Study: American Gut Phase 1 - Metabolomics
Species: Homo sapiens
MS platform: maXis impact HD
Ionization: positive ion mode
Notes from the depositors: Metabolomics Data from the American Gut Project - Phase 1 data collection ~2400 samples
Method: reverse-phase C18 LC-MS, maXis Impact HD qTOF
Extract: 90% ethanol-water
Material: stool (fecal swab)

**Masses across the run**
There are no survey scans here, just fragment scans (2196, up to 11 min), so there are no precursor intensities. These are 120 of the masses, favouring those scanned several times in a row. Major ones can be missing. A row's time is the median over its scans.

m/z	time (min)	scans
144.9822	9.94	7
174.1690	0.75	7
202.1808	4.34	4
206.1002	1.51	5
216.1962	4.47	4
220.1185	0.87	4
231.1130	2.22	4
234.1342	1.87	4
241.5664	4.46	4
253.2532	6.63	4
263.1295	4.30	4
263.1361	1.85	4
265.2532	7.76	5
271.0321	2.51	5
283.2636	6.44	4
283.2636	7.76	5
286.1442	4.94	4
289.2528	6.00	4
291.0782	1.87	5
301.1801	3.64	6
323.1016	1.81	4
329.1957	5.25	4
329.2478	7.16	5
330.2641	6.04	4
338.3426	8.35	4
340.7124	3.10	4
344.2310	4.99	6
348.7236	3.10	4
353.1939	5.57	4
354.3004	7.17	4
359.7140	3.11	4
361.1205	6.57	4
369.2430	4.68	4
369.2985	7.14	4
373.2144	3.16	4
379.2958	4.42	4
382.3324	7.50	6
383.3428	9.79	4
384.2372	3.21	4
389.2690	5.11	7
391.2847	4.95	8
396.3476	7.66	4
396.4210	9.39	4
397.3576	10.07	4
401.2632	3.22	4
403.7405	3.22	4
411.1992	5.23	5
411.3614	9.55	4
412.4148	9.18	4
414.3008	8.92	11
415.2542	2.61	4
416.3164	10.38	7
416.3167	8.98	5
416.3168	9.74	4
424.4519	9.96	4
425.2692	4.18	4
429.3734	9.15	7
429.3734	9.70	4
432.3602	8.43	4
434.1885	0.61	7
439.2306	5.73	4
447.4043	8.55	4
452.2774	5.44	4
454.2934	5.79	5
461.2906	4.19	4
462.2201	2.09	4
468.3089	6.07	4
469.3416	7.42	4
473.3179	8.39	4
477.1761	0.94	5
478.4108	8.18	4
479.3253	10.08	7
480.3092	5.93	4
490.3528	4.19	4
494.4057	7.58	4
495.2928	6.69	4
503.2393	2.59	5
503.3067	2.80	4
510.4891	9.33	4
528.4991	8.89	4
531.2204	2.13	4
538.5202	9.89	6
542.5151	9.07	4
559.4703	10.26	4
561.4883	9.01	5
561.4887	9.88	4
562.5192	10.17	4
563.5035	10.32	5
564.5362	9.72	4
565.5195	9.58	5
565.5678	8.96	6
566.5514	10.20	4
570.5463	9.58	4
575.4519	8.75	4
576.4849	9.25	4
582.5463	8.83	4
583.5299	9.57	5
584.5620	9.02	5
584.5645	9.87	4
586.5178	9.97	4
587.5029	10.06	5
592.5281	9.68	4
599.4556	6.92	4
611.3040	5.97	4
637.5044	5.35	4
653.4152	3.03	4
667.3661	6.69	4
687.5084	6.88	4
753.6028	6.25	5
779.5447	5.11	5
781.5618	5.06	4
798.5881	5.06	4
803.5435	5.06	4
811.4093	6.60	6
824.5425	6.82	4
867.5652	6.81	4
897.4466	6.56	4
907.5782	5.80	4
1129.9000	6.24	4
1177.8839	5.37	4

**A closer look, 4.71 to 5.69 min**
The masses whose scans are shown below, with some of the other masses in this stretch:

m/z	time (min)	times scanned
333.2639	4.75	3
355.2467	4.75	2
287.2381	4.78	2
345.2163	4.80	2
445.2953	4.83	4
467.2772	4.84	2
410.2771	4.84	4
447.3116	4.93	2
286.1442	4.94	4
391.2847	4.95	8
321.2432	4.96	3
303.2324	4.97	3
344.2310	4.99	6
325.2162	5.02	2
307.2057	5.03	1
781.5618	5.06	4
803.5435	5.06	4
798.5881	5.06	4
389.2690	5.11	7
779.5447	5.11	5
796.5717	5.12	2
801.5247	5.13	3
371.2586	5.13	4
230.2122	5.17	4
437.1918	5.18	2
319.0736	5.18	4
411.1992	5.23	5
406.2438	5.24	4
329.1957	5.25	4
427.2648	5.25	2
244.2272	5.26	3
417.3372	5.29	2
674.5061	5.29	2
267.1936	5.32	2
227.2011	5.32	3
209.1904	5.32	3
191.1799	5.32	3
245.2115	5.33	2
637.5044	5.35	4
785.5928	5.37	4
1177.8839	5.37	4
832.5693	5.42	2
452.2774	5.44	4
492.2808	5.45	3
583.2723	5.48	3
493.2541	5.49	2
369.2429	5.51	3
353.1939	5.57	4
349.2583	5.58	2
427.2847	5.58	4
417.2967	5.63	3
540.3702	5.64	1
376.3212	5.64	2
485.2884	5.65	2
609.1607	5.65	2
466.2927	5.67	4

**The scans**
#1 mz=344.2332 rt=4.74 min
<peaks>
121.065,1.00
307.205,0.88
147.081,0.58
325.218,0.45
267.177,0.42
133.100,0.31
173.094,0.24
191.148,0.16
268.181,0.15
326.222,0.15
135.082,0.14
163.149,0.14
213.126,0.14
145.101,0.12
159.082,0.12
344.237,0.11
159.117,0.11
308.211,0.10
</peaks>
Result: Neutral losses: 2 H2O to 308.211. Tentative formulas, best first: C20H30N3O2+, score 0.72. If right, neutral C20H29N3O2, [M+H]+. Assuming C20H30N3O2+: assigned ions: 308.211 C20H26N3+, 163.149 C12H19+, 159.117 C12H15+, 147.081 C10H11O+, 145.101 C11H13+, 121.065 C8H9O+.

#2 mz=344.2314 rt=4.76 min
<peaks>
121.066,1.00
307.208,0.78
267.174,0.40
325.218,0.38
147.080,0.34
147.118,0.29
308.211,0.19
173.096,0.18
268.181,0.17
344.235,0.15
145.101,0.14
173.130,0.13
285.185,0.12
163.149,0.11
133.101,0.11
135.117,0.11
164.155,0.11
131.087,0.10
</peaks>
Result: Low-mass fragments fit 163.149 C12H19+, 147.118 C11H15+, 145.101 C11H13+, 135.117 C10H15+, 133.101 C10H13+, 131.087 C10H11+, 121.066 C8H9O+.

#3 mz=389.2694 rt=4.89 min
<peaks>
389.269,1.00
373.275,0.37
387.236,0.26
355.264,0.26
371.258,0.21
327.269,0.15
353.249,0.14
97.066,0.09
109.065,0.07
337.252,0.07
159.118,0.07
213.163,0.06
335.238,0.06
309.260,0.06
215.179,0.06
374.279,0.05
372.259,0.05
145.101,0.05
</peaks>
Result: C24H37O4+; most likely C24H36O4 as [M+H]+. No structure assigned.

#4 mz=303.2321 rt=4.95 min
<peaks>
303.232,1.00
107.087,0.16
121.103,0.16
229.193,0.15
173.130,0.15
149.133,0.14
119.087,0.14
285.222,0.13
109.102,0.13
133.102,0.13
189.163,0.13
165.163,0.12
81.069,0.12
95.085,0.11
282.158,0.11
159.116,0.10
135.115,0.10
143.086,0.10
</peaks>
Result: Ion formula C20H31O2+; adduct and structure open.

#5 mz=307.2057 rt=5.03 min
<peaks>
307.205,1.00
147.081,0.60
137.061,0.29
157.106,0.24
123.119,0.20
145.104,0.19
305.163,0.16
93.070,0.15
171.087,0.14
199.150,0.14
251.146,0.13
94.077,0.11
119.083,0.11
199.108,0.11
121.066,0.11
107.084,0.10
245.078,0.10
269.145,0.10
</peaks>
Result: Best ion formula, uncertain: C22H27O+.

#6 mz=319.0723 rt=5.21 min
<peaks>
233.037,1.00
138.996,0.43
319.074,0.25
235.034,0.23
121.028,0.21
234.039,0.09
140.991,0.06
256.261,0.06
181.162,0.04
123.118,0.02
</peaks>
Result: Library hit: Fenofibric acid; C17H15ClO4; [M+H]+; CC(C)(Oc1ccc(C(=O)c2ccc(Cl)cc2)cc1)C(=O)O. Stereochemistry is not determined.
Assigned peaks:
- 319.074: C17H16ClO4+ precursor
- 233.037: C13H10ClO2+ loss of C4H6O2
- 121.028: C7H5O2+ loss of C10H11ClO2

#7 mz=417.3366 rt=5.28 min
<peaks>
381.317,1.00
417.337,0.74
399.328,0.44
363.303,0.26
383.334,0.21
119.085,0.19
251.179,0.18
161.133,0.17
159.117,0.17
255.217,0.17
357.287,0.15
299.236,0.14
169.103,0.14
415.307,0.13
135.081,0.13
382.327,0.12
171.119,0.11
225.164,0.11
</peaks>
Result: Ion formula C27H45O3+; adduct and structure open. (p = 1.00). Likely class: Steroids and steroid derivatives.
Assigned peaks:
- 417.337: C27H45O3+ precursor
- 399.328: C27H43O2+ loss of H2O
- 381.317: C27H41O+ loss of 2 H2O
- 299.236: C21H31O+ loss of C6H14O2
- 225.164: C17H21+
- 161.133: C12H17+
- 159.117: C12H15+
- 135.081: C9H11O+
- 119.085: C9H11+

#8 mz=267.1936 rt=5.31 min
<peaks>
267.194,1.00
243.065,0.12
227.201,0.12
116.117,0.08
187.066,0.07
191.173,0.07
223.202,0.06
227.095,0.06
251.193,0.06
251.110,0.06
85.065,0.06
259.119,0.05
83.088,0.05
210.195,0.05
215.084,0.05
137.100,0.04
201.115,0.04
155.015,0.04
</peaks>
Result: Ion formula C14H28NaO3+; adduct and structure open. This ion alone may not settle the call.

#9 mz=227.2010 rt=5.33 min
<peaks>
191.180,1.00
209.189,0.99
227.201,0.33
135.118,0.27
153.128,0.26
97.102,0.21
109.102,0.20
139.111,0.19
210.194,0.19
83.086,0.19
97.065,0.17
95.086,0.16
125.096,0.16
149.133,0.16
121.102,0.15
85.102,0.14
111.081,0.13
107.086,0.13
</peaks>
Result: Ion formula C14H27O2+; adduct and structure open. (p = 1.00). Likely class: Lactones.
Assigned peaks:
- 227.201: C14H27O2+ precursor
- 191.180: C14H23+ loss of 2 H2O
- 153.128: C10H17O+ loss of C4H10O
- 149.133: C11H17+
- 139.111: C9H15O+ loss of C5H12O
- 125.096: C8H13O+ loss of C6H14O
- 121.102: C9H13+
- 111.081: C7H11O+ loss of C7H16O
- 109.102: C8H13+ loss of C6H14O2
- 107.086: C8H11+
- 97.102: C7H13+ loss of C7H14O2
- 97.065: C6H9O+ loss of C8H18O
- 95.086: C7H11+ loss of C7H16O2
- 85.102: C6H13+ loss of C8H14O2
- 83.086: C6H11+ loss of C8H16O2

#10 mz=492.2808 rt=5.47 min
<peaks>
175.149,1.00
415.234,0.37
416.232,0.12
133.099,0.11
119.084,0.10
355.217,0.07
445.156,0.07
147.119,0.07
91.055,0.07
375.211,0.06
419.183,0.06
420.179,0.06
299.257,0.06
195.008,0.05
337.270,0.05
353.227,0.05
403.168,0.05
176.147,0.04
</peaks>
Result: C23H42NO10+; most likely C23H38O10 as [M+NH4]+. No structure assigned. This scan alone may not settle the call. (p = 0.87).
Assigned peaks:
- 415.234: C21H35O8+ loss of C2H7NO2
- 299.257: C18H35O3+ loss of C5H7NO7
- 175.149: C13H19+
- 91.055: C7H7+

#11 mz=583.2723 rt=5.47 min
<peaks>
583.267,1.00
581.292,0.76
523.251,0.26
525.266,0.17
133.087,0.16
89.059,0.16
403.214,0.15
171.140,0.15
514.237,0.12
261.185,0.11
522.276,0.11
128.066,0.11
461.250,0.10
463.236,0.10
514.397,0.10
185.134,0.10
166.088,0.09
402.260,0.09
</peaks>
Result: Neutral losses: C2H4O2 to 523.251. Low-mass fragments fit 89.059 C4H9O2+.

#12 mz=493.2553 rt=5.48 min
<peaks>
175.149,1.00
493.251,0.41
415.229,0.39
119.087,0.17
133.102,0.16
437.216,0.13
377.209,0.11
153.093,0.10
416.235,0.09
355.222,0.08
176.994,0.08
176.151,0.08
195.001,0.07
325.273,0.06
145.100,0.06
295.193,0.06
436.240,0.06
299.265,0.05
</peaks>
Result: Best ion formula, uncertain: C28H38NaO6+. (p = 0.59).
Assigned peaks:
- 415.229: C28H31O3+
- 377.209: C23H30NaO3+ loss of C5H8O3
- 175.149: C13H19+
- 133.102: C10H13+

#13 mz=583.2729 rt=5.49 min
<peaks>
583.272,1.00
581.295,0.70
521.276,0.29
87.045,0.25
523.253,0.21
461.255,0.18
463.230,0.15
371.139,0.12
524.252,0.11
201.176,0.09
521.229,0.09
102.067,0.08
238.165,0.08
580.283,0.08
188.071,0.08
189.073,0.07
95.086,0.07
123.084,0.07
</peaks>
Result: Best ion formula, uncertain: C27H44NaO12+. This scan alone may not settle the call.

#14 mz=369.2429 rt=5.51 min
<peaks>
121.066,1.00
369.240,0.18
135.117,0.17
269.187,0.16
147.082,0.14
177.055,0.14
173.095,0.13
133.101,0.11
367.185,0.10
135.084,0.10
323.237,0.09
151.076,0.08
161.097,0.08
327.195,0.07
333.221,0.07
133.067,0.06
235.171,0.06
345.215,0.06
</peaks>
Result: Ion formula C24H33O3+; adduct and structure open. This scan alone may not settle the call. Some main peaks are unassigned, so the spectrum may be mixed.

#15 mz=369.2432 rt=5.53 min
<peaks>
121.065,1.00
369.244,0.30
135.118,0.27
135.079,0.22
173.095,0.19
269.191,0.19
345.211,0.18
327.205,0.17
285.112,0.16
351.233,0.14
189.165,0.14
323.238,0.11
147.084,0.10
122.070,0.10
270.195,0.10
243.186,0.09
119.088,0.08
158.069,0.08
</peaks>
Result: Best ion formula, uncertain: C24H33O3+. (p = 0.84).
Possible structures for C24H32O3 [M+H]+ (probability):
- CCC=CCOC1CC2C(CCC3(C)C(=O)CCC23)C2(C)C=CC(=O)C=C12 15%
- CC(C=CC(=O)O)C1CCC2C3CCC4=CC(=O)C=CC4(C)C3CCC12C 4%
- CC12C=CC(=O)C=C1CCC1C2CCC2(C)C(OC3=CCCC3O)CCC12 (in silico) 3%
- something else 78%
Assigned peaks:
- 369.244: C24H33O3+ precursor
- 351.233: C24H31O2+ loss of H2O
- 323.238: C23H31O+ loss of CH2O2
- 269.191: C19H25O+ loss of C5H8O2
- 189.165: C14H21+ loss of C10H12O3
- 121.065: C8H9O+

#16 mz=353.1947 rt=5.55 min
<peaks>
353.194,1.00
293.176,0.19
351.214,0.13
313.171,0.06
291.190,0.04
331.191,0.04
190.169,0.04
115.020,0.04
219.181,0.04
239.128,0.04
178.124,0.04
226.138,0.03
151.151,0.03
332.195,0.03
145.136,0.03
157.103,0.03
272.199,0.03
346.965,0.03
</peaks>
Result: Ion formula C17H30NaO6+; adduct and structure open. This scan alone may not settle the call.

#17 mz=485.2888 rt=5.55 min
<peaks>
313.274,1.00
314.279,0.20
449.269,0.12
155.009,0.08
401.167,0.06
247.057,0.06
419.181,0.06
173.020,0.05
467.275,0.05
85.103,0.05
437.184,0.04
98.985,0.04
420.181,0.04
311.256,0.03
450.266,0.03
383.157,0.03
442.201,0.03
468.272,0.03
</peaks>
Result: A weak lead: LPG 16:0, C22H45O9P, [M+H]+. This scan alone may not settle the call. (p = 0.69).
Assigned peaks:
- 449.269: C22H42O7P+ loss of 2 H2O
- 313.274: C19H37O3+ loss of C3H9O6P
- 247.057: C6H16O8P+

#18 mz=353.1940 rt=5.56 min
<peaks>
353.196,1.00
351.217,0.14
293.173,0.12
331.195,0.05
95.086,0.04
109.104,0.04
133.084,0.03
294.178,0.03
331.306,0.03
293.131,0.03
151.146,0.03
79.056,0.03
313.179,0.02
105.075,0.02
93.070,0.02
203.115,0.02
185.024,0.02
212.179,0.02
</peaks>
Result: Best ion formula, uncertain: C17H30NaO6+.

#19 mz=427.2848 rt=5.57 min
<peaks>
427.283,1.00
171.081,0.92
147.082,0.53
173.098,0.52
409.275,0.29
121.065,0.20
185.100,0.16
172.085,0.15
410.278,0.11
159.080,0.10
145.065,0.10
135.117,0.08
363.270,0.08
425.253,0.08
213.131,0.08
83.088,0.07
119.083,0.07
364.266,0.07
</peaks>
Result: Neutral losses: H2O to 409.275. Low-mass fragments fit 135.117 C10H15+.

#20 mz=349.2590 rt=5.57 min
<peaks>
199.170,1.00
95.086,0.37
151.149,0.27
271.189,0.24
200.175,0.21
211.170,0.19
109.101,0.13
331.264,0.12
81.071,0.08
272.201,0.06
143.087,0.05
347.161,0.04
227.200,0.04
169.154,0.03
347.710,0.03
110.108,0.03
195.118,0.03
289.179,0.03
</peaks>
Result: Best ion formula, uncertain: C18H37O6+. This scan alone may not settle the call. (p = 0.79).
Possible structures for C18H36O6 [M+H]+ (probability):
- 2-[2-[2-(2-hydroxyethoxy)ethoxy]ethoxy]ethyl decanoate, CCCCCCCCCC(=O)OCCOCCOCCOCCO 10%
- 12-[2-[2-(2-hydroxyethoxy)ethoxy]ethoxy]dodecanoic acid, O=C(O)CCCCCCCCCCCOCCOCCOCCO 9%
- something else 81%
Assigned peaks:
- 199.170: C12H23O2+ loss of C6H14O4
- 151.149: C11H19+
- 109.101: C8H13+
- 95.086: C7H11+
- 81.071: C6H9+

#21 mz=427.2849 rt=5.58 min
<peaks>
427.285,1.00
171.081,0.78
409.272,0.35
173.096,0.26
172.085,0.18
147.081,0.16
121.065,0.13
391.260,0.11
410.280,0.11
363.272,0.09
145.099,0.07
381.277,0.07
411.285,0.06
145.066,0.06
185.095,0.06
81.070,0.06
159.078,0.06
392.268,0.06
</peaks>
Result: Ion formula C27H39O4+; adduct and structure open. This scan alone may not settle the call. (p = 0.93).
Possible structures for C27H38O4 [M+H]+ (probability):
- C=C(CCCC)OCC(=O)C1CCC2C3CCC4=CC(=O)C=CC4(C)C3C(O)CC12C 15%
- CCCCC1CC2=CC(=O)C=CC2(C)C2CCC3(C)C(C4CC4C3(O)CCC(=O)O)C12 5%
- something else 80%
Assigned peaks:
- 427.285: C27H39O4+ precursor
- 173.096: C12H13O+
- 171.081: C12H11O+
- 147.081: C10H11O+
- 145.066: C10H9O+
- 121.065: C8H9O+
- 81.070: C6H9+

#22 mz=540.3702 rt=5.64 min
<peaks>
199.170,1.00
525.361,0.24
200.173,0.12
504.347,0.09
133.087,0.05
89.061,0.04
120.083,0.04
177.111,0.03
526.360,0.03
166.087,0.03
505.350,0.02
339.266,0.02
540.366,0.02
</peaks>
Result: Ion formula C33H50NO5+; adduct and structure open. (p = 0.96).
Assigned peaks:
- 540.366: C33H50NO5+ precursor
- 504.347: C33H46NO3+ loss of 2 H2O
- 199.170: C12H23O2+

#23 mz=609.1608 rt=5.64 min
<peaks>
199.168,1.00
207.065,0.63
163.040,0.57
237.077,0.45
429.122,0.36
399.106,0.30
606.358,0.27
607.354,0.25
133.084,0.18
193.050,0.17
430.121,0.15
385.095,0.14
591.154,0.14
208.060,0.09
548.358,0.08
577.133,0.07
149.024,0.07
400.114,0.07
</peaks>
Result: Ion formula C31H29O13+; adduct and structure open. This scan alone may not settle the call.

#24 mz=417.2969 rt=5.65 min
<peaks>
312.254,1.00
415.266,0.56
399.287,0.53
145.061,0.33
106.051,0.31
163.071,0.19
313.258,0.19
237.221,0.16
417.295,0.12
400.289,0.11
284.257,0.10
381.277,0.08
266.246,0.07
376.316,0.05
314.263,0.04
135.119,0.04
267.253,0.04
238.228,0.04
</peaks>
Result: C21H41N2O6+; most likely C21H40N2O6 as [M+H]+. No structure assigned. (p = 0.88).
Possible structures for C21H40N2O6 [M+H]+ (probability):
- CCCCCCCCCCCCCC(O)CC(=O)NCC(=O)NC(CO)C(=O)O (in silico) 17%
- CC(C)CCCCCCCCCCC(O)CC(=O)NCC(=O)NC(CO)C(=O)O (in silico) 4%
- something else 79%
Assigned peaks:
- 417.295: C21H41N2O6+ precursor
- 399.287: C21H39N2O5+ loss of H2O
- 381.277: C21H37N2O4+ loss of 2 H2O
- 312.254: C18H34NO3+ loss of C3H7NO3
- 237.221: C16H29O+ loss of C5H12N2O5
- 145.061: C5H9N2O3+
- 106.051: C3H8NO3+

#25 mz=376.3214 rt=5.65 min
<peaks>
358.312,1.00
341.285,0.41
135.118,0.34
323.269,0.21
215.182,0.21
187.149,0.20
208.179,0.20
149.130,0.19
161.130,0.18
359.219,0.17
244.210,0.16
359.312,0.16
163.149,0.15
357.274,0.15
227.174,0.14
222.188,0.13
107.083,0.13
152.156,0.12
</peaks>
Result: C24H42NO2+; most likely C24H41NO2 as [M+H]+. No structure assigned.

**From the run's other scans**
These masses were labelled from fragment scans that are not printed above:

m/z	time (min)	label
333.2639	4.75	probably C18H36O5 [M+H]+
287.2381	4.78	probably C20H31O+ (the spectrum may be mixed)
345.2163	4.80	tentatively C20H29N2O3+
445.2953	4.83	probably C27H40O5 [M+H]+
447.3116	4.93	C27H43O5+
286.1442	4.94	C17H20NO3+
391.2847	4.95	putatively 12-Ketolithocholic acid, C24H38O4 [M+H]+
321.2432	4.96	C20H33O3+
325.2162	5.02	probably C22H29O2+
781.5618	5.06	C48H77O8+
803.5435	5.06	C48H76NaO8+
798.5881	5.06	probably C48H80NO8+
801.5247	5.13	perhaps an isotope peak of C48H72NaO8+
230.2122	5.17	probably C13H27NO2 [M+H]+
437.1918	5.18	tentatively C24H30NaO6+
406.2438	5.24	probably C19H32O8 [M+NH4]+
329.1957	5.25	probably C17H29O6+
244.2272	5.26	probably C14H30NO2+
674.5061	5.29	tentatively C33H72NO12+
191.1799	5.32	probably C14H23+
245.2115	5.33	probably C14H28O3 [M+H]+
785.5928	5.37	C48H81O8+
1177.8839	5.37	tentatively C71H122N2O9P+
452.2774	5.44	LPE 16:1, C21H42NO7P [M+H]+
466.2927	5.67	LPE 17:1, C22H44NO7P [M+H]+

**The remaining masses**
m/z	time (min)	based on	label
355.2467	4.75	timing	probably [M+Na]+ of the molecule that gives 333.2639 (C18H36O5)
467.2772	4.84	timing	probably [M+Na]+ of the molecule that gives 445.2953 (C27H40O5)
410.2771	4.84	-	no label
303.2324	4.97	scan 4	probably C20H31O2+
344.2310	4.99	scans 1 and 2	no label
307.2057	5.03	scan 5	tentatively C22H27O+
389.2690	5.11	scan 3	probably C24H36O4 [M+H]+
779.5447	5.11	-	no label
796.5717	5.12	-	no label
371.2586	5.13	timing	probably [M+H-H2O]+ of the molecule that gives 389.2690 (C24H36O4)
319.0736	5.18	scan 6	putatively Fenofibric acid, C17H15ClO4 [M+H]+
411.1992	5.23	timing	probably [M+Na]+ of the molecule that gives 406.2438 (C19H32O8)
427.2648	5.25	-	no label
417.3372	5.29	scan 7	C27H45O3+
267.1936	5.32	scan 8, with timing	probably [M+Na]+ of the molecule that gives 245.2115 (C14H28O3)
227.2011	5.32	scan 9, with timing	probably [M+H-H2O]+ of the molecule that gives 245.2115 (C14H28O3)
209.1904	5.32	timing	probably [M+H-2H2O]+ of the molecule that gives 245.2115 (C14H28O3)
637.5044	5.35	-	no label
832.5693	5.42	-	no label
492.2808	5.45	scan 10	probably C23H38O10 [M+NH4]+
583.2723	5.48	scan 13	tentatively C27H44NaO12+
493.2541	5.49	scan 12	tentatively C28H38NaO6+
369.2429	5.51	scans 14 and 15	probably C24H33O3+ (the spectrum may be mixed)
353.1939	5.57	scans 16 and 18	probably C17H30NaO6+
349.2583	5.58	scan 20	tentatively C18H37O6+
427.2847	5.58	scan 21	probably C27H39O4+
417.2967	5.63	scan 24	probably C21H40N2O6 [M+H]+
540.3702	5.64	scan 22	C33H50NO5+
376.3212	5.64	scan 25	probably C24H41NO2 [M+H]+
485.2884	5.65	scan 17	tentatively LPG 16:0, C22H45O9P [M+H]+
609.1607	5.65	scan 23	probably C31H29O13+

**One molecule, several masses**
- At 4.75 min, 2 masses probably come from one molecule, C18H36O5: 333.2639 [M+H]+ and 355.2467 [M+Na]+.
- At 4.83 min, 2 masses probably come from one molecule, C27H40O5: 445.2953 [M+H]+ and 467.2772 [M+Na]+.
- At 5.11 min, 2 masses probably come from one molecule, C24H36O4: 389.2690 [M+H]+ and 371.2586 [M+H-H2O]+.
- At 5.24 min, 2 masses probably come from one molecule, C19H32O8: 406.2438 [M+NH4]+ and 411.1992 [M+Na]+.
- At 5.33 min, 4 masses probably come from one molecule, C14H28O3: 245.2115 [M+H]+, 267.1936 [M+Na]+, 227.2011 [M+H-H2O]+ and 209.1904 [M+H-2H2O]+.